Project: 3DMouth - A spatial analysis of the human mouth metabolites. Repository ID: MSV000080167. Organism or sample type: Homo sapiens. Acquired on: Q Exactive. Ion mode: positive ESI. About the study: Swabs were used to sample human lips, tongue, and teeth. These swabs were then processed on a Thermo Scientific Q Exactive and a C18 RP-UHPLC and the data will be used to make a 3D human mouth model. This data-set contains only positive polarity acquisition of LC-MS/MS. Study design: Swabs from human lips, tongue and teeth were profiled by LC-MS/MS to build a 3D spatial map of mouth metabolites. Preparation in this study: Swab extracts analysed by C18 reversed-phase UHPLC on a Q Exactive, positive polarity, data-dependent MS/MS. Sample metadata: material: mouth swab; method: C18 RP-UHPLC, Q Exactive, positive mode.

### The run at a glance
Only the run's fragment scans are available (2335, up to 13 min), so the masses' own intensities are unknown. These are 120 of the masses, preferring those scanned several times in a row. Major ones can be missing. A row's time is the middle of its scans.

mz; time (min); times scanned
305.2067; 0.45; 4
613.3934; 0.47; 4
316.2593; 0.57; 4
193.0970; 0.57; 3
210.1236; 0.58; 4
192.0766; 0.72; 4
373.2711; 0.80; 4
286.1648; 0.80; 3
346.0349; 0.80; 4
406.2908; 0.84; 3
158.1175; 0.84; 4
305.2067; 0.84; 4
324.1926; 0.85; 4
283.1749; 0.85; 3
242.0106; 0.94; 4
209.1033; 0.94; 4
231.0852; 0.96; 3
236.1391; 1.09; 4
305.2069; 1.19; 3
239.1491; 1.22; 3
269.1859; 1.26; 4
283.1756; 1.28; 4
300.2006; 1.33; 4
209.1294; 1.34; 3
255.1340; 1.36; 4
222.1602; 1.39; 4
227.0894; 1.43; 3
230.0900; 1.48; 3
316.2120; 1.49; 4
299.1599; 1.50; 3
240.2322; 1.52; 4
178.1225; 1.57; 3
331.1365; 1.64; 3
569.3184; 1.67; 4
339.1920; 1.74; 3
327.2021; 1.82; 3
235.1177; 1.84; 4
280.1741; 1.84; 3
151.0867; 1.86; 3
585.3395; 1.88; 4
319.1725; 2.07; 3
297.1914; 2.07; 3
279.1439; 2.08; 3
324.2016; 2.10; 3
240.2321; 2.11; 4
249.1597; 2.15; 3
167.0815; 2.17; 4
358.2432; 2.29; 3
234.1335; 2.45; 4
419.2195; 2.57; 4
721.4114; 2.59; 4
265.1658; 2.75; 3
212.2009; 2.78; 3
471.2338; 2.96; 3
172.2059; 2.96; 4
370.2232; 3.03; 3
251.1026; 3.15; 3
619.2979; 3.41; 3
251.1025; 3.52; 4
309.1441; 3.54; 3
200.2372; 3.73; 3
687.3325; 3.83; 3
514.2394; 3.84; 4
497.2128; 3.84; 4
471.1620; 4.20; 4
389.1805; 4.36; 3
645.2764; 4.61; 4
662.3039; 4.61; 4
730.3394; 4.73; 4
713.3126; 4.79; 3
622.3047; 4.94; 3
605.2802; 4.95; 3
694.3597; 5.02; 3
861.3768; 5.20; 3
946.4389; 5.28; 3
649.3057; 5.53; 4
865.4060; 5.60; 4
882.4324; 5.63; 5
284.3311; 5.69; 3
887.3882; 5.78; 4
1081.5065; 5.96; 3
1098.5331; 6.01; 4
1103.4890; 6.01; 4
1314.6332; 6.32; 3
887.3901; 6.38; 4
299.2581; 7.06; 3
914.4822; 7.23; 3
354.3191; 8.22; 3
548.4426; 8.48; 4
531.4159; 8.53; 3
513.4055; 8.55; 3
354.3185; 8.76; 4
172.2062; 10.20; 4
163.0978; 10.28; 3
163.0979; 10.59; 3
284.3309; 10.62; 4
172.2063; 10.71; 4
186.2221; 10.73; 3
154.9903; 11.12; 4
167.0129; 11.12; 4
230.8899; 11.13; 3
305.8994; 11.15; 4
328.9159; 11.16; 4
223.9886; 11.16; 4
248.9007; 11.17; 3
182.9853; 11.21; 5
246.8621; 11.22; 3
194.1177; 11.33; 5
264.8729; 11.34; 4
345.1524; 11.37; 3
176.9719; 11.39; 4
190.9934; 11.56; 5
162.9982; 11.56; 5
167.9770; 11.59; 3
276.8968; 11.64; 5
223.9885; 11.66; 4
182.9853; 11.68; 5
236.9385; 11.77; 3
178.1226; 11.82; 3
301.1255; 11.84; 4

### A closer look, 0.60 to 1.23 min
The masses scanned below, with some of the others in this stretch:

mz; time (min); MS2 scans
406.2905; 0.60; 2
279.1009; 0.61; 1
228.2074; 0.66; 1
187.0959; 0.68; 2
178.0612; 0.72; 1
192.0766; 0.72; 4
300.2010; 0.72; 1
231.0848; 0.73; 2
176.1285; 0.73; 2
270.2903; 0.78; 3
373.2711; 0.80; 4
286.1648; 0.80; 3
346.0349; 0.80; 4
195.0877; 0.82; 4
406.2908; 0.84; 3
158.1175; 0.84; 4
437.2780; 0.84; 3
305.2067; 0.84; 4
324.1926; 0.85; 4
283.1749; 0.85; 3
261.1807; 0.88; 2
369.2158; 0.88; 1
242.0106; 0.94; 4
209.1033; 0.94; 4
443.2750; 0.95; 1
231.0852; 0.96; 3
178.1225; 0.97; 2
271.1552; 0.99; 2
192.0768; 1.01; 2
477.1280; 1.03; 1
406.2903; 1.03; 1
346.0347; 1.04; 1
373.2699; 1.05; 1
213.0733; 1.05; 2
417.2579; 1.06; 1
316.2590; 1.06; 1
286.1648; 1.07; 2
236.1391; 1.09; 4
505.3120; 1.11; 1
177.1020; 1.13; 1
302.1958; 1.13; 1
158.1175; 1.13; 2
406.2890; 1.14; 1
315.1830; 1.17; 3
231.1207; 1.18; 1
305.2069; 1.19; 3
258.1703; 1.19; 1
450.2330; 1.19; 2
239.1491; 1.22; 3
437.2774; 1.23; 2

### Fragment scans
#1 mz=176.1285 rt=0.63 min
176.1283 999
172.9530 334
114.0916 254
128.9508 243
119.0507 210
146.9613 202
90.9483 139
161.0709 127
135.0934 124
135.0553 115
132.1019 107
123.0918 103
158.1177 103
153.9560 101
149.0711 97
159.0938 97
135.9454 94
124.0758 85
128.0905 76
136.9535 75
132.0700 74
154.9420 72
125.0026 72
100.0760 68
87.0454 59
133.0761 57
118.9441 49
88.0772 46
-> Ion formula C8H18NO3+; adduct and structure open. A better scan would help confirm this.

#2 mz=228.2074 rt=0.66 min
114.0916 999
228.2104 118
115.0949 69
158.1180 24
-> Tentative composition C12H26N3O+. Confidence 0.68.
Fragment ions:
  m/z 228.2104 C12H26N3O+ (precursor)
  m/z 114.0916 C6H12NO+ (C6H14N2 lost)

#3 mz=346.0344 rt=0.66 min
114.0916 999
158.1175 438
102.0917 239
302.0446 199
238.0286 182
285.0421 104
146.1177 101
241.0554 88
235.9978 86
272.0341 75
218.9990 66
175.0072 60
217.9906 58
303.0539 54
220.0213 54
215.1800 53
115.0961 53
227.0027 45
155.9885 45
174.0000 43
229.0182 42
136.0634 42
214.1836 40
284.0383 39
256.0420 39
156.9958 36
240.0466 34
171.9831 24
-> Probably not a sample metabolite as such: iron adduct ion, FeC12H18O8+. A better scan would help confirm this. Confidence 0.81.

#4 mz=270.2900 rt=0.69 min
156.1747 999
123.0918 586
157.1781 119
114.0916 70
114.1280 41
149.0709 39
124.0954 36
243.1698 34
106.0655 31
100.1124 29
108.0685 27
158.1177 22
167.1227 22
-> Tentative composition C16H36N3+. Confidence 0.61.
Fragment ions:
  m/z 156.1747 C10H22N+ (C6H14N2 lost)
  m/z 114.1280 C7H16N+ (C9H20N2 lost)

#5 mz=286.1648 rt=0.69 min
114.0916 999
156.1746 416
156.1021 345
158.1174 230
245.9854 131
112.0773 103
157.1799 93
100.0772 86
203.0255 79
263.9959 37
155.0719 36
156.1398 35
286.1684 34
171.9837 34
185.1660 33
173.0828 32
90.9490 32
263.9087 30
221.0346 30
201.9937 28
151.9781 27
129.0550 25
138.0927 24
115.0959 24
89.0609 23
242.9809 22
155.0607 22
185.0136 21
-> Formula candidates: C14H24NO5+ 0.69. Assuming C14H24NO5+: peaks explained: 158.1174 C8H16NO2+, 156.1746 C10H22N+, 156.1021 C8H14NO2+, 114.0916 C6H12NO+, 112.0773 C6H10NO+, 100.0772 C5H10NO+.

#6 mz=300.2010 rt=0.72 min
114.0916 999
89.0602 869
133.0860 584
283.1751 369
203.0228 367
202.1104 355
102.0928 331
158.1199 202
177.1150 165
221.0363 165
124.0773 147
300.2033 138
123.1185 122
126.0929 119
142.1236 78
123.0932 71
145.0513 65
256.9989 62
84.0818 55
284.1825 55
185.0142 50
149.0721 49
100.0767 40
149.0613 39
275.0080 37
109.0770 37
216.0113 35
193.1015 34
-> Tentative composition C12H30NO7+. This ion alone may not settle the call. Confidence 0.69.
Fragment ions:
  m/z 300.2033 C12H30NO7+ (precursor)
  m/z 283.1751 C12H27O7+ (NH3 lost)
  m/z 145.0513 C6H9O4+
  m/z 133.0860 C6H13O3+
  m/z 123.1185 C9H15+
  m/z 89.0602 C4H9O2+

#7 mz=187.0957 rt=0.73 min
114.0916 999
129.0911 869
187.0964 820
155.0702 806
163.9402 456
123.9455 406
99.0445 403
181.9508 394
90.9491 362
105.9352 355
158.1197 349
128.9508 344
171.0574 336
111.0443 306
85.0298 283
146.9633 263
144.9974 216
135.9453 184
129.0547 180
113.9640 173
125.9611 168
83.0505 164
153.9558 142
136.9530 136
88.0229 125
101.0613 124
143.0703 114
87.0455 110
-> Likely inorganic or metal-containing ion. A better scan would help confirm this. Confidence 0.78.

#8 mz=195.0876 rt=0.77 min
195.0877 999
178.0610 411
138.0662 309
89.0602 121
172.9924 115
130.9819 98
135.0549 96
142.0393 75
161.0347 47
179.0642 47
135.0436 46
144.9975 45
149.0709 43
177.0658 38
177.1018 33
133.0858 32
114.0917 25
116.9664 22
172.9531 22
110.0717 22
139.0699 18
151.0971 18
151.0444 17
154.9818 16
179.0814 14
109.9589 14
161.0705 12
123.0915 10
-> Ion formula C8H11N4O2+; adduct and structure open. Confidence 1.00.
Candidates for C8H10N4O2 [M+H]+, with the chance of each:
  0.38 [3-(carbamoylamino)phenyl]urea, NC(=O)Nc1cccc(NC(N)=O)c1
  0.04 3-(2-carbamoylhydrazinyl)benzamide, NC(=O)NNc1cccc(C(N)=O)c1
  0.58 other
Fragment ions:
  m/z 195.0877 C8H11N4O2+ (precursor)
  m/z 178.0610 C8H8N3O2+ (NH3 lost)
  m/z 151.0971 C7H11N4+ (CO2 lost)
  m/z 138.0662 C6H8N3O+ (C2H3NO lost)
  m/z 135.0549 C7H7N2O+ (CH4N2O lost)
  m/z 110.0717 C5H8N3+ (C3H3NO2 lost)

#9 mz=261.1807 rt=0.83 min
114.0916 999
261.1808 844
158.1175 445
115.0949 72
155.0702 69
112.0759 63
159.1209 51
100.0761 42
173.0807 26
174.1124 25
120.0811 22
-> Likely formula C12H24N2O4 ([M+H]+, ion C12H25N2O4+). Confidence 0.97.
Candidates for C12H24N2O4 [M+H]+, with the chance of each:
  0.12 [O-][N+]1(CCOCCN2CCOCC2)CCOCC1 (in silico)
  0.88 other
Fragment ions:
  m/z 261.1808 C12H25N2O4+ (precursor)
  m/z 158.1175 C8H16NO2+ (C4H9NO2 lost)
  m/z 114.0916 C6H12NO+ (C6H13NO3 lost)
  m/z 112.0759 C6H10NO+ (C6H15NO3 lost)
  m/z 100.0761 C5H10NO+ (C7H15NO3 lost)

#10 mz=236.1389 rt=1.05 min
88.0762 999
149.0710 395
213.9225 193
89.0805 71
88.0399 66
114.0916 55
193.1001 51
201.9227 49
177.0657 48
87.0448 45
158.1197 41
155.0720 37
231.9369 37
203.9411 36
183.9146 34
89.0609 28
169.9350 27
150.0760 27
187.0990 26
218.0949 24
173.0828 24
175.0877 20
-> Likely formula C12H17N3O2 ([M+H]+, ion C12H18N3O2+). Confidence 0.94.
Candidates for C12H17N3O2 [M+H]+, with the chance of each:
  0.23 N-(3-amino-4-methylphenyl)morpholine-4-carboxamide, Cc1ccc(NC(=O)N2CCOCC2)cc1N
  0.05 N-(5-amino-2-methylphenyl)morpholine-4-carboxamide, Cc1ccc(N)cc1NC(=O)N1CCOCC1
  0.72 other
Fragment ions:
  m/z 177.0657 C9H9N2O2+ (C3H9N lost)
  m/z 149.0710 C8H9N2O+ (C4H9NO lost)
  m/z 114.0916 C6H12NO+ (C6H6N2O lost)
  m/z 88.0762 C4H10NO+ (C8H8N2O lost)
  m/z 88.0399 C3H6NO2+ (C9H12N2 lost)
  m/z 87.0448 C4H7O2+ (C8H11N3 lost)

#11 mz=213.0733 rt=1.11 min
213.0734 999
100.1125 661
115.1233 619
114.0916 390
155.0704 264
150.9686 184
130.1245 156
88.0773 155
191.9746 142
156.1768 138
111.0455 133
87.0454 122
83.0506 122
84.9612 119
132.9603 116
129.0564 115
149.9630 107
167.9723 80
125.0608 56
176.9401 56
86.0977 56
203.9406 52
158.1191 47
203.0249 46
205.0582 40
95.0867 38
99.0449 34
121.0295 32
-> Tentative composition C8H14NaO5+. A better scan would help confirm this. Much of the strong signal is not assigned to this ion.

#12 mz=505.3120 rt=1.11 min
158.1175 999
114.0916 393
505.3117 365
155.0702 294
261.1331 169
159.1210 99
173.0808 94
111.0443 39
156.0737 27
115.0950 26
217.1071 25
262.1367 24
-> Tentative composition C24H45N2O9+. Confidence 0.50.
Fragment ions:
  m/z 505.3117 C24H45N2O9+ (precursor)
  m/z 261.1331 C12H21O6+
  m/z 158.1175 C8H16NO2+
  m/z 114.0916 C6H12NO+

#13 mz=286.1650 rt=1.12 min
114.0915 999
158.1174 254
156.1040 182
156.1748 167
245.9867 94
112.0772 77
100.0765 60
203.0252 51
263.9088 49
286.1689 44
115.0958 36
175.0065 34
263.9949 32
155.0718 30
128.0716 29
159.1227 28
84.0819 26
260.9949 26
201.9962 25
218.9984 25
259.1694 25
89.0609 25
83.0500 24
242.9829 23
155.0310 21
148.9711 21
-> Tentative composition C14H24NO5+. This ion alone may not settle the call. Confidence 0.74.
Fragment ions:
  m/z 286.1689 C14H24NO5+ (precursor)
  m/z 158.1174 C8H16NO2+ (C6H8O3 lost)
  m/z 156.1748 C10H22N+ (C4H2O5 lost)
  m/z 156.1040 C8H14NO2+ (C6H10O3 lost)
  m/z 114.0915 C6H12NO+ (C8H12O4 lost)
  m/z 112.0772 C6H10NO+ (C8H14O4 lost)
  m/z 100.0765 C5H10NO+ (C9H14O4 lost)

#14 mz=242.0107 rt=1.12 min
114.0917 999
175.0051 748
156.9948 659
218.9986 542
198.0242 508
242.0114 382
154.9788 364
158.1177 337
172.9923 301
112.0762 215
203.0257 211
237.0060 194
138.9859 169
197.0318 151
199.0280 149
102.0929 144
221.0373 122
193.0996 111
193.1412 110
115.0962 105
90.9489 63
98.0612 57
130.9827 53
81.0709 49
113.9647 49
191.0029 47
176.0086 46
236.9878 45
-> Probably not a sample metabolite as such: iron adduct ion, FeC8H12NO4+. Confidence 0.91.

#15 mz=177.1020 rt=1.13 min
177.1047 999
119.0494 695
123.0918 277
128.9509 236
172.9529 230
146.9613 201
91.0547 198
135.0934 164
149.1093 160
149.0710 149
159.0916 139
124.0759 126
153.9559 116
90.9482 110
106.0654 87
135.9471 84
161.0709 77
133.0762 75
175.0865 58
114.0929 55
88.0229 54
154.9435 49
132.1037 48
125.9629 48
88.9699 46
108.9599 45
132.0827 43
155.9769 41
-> Likely formula C10H12N2O ([M+H]+, ion C10H13N2O+). Confidence 0.91.
Candidates for C10H12N2O [M+H]+, with the chance of each:
  0.17 N-(3-amino-4-methylphenyl)prop-2-enamide, C=CC(=O)Nc1ccc(C)c(N)c1
  0.83 other
Fragment ions:
  m/z 177.1047 C10H13N2O+ (precursor)
  m/z 161.0709 C9H9N2O+ (CH4 lost)
  m/z 159.0916 C10H11N2+ (H2O lost)
  m/z 149.1093 C9H13N2+ (CO lost)
  m/z 149.0710 C8H9N2O+ (C2H4 lost)
  m/z 135.0934 C8H11N2+ (C2H2O lost)
  m/z 133.0762 C8H9N2+ (C2H4O lost)
  m/z 132.0827 C9H10N+ (CH3NO lost)
  m/z 124.0759 C7H10NO+ (C3H3N lost)
  m/z 123.0918 C7H11N2+ (C3H2O lost)
  m/z 119.0494 C8H7O+ (C2H6N2 lost)
  m/z 106.0654 C7H8N+ (C3H5NO lost)
  m/z 91.0547 C7H7+ (C3H6N2O lost)

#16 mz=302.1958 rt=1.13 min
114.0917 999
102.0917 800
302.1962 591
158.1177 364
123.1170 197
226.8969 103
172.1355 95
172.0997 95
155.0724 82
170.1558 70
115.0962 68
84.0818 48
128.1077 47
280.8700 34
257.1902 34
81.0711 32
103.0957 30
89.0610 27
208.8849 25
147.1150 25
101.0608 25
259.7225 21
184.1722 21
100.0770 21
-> [M+H]+ of C15H27NO5; best candidate, uncertain: CC1(C)CC(OC(=O)CCC(=O)O)CC(C)(C)N1CCO. A better scan would help confirm this. Confidence 0.59.
Candidates for C15H27NO5 [M+H]+, with the chance of each:
  0.59 CC1(C)CC(OC(=O)CCC(=O)O)CC(C)(C)N1CCO
  0.04 CC1(C)CC(O)CC(C)(C)N1CCOC(=O)CCC(=O)O
  0.03 CCON1C(C)(C)CC(OC(=O)CCC(=O)O)CC1(C)C
  0.03 CC(O)N1C(C)(C)CC(OC(=O)CCC(=O)O)CC1(C)C
  0.31 other
Fragment ions:
  m/z 302.1962 C15H28NO5+ (precursor)
  m/z 172.1355 C9H18NO2+ (C6H10O3 lost)
  m/z 170.1558 C10H20NO+ (C5H8O4 lost)
  m/z 158.1177 C8H16NO2+ (C7H12O3 lost)
  m/z 128.1077 C7H14NO+ (C8H14O4 lost)
  m/z 123.1170 C9H15+ (C6H13NO5 lost)
  m/z 114.0917 C6H12NO+ (C9H16O4 lost)
  m/z 102.0917 C5H12NO+
  m/z 84.0818 C5H10N+

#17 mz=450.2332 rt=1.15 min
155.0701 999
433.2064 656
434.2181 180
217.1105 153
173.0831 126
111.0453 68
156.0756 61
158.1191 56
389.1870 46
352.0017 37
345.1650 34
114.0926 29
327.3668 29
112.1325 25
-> [M+NH4]+ of C20H32O10, probably 1,4,7,14,17,20-hexaoxacyclohexacosane-8,13,21,26-tetrone, O=C1CCCCC(=O)OCCOCCOC(=O)CCCCC(=O)OCCOCCO1. Confidence 0.72.
Candidates for C20H32O10 [M+NH4]+, with the chance of each:
  0.72 1,4,7,14,17,20-hexaoxacyclohexacosane-8,13,21,26-tetrone, O=C1CCCCC(=O)OCCOCCOC(=O)CCCCC(=O)OCCOCCO1
  0.28 other
Fragment ions:
  m/z 433.2064 C20H33O10+ (NH3 lost)
  m/z 158.1191 C8H16NO2+
  m/z 111.0453 C6H7O2+

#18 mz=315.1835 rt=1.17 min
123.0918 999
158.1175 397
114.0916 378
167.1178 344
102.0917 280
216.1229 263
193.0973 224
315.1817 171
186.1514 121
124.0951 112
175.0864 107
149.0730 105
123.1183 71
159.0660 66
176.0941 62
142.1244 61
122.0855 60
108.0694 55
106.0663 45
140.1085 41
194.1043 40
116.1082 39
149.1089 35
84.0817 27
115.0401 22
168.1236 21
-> Low-mass fragments fit 142.1244 C8H16NO+, 123.1183 C9H15+.

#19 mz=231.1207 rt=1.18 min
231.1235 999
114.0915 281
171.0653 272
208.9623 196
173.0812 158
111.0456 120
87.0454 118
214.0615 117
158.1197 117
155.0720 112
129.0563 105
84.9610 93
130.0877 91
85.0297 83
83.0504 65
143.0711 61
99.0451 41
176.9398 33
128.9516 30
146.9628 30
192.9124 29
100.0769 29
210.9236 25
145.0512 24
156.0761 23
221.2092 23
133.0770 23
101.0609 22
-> Tentative composition C9H20NaO5+. A better scan would help confirm this.

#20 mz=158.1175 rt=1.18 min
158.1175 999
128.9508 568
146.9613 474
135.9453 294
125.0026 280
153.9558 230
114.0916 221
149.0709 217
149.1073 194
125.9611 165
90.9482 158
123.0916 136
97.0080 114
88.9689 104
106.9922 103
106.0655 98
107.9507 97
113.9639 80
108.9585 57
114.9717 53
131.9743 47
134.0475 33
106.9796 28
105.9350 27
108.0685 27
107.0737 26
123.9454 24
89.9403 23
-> Tentative composition C8H16NO2+. This spectrum alone may not be enough to confirm it. Much of the strong signal is not assigned to this ion.

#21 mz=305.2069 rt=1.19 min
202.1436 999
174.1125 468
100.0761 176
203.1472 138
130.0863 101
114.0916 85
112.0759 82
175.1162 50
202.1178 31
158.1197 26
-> Formula candidates: C14H29N2O5+ 0.70. If right, neutral C14H28N2O5, [M+H]+. Assuming C14H29N2O5+: assigned product ions: 202.1436 C10H20NO3+, 174.1125 C8H16NO3+, 130.0863 C6H12NO2+, 114.0916 C6H12NO+, 112.0759 C6H10NO+, 100.0761 C5H10NO+.

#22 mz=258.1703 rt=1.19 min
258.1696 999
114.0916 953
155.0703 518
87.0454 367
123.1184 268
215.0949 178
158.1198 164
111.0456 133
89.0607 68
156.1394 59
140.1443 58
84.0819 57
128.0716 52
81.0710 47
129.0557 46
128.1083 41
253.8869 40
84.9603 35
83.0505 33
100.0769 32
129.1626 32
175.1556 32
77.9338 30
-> Formula candidates: C13H24NO4+ 0.69. Assuming C13H24NO4+: fragment formulas: 156.1394 C9H18NO+, 140.1443 C9H18N+, 129.0557 C6H9O3+, 128.1083 C7H14NO+, 128.0716 C6H10NO2+, 123.1184 C9H15+, 114.0916 C6H12NO+, 111.0456 C6H7O2+, 89.0607 C4H9O2+, 87.0454 C4H7O2+, 84.0819 C5H10N+, 81.0710 C6H9+.

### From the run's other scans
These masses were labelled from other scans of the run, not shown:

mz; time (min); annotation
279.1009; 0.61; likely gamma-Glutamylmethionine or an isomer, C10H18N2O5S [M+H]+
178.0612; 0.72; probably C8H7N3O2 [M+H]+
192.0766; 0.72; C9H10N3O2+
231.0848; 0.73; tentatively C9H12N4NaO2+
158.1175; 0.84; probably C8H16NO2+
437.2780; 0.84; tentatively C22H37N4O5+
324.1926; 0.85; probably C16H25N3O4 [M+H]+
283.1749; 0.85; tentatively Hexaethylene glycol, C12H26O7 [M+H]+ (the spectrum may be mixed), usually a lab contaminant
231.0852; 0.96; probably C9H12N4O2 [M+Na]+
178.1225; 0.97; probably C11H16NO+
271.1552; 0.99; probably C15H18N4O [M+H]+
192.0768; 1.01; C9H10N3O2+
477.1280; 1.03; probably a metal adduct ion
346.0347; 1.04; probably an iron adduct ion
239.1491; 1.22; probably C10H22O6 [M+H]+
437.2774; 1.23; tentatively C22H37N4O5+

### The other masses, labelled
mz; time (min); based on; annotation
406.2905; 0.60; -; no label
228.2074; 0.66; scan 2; tentatively C12H26N3O+
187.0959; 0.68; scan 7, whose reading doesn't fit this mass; no label
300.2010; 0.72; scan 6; tentatively C12H30NO7+
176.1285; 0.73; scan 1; probably C8H18NO3+
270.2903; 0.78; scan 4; tentatively C16H36N3+
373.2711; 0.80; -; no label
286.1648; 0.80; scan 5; no label
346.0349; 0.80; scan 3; probably an iron adduct ion
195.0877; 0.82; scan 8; C8H11N4O2+
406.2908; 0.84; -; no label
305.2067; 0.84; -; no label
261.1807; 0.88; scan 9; probably C12H24N2O4 [M+H]+
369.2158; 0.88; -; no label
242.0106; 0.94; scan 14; probably an iron adduct ion
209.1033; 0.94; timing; probably [M+H]+ of the molecule that gives 231.0852 (C9H12N4O2)
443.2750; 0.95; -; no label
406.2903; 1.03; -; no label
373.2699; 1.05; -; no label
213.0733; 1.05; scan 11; tentatively C8H14NaO5+ (the spectrum may be mixed)
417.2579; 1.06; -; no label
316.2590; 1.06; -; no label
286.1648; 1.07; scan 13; tentatively C14H24NO5+
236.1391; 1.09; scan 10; probably C12H17N3O2 [M+H]+
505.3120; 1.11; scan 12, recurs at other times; tentatively C24H45N2O9+ (perhaps background, or a peak's tail)
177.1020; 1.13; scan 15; probably C10H12N2O [M+H]+
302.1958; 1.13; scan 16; tentatively CC1(C)CC(OC(=O)CCC(=O)O)CC(C)(C)N1CCO, C15H27NO5 [M+H]+, usually a lab contaminant
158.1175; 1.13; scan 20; tentatively C8H16NO2+ (the spectrum may be mixed)
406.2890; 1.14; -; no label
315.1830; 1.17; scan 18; no label
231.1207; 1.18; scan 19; tentatively C9H20NaO5+
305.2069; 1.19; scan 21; no label
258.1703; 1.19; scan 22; no label
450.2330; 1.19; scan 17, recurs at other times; likely 1,4,7,14,17,20-hexaoxacyclohexacosane-8,13,21,26-tetrone, C20H32O10 [M+NH4]+, usually a lab contaminant (perhaps background, or a peak's tail)

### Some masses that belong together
- At 0.96 min, 2 masses probably come from one molecule, C9H12N4O2: 231.0852 [M+Na]+ and 209.1033 [M+H]+.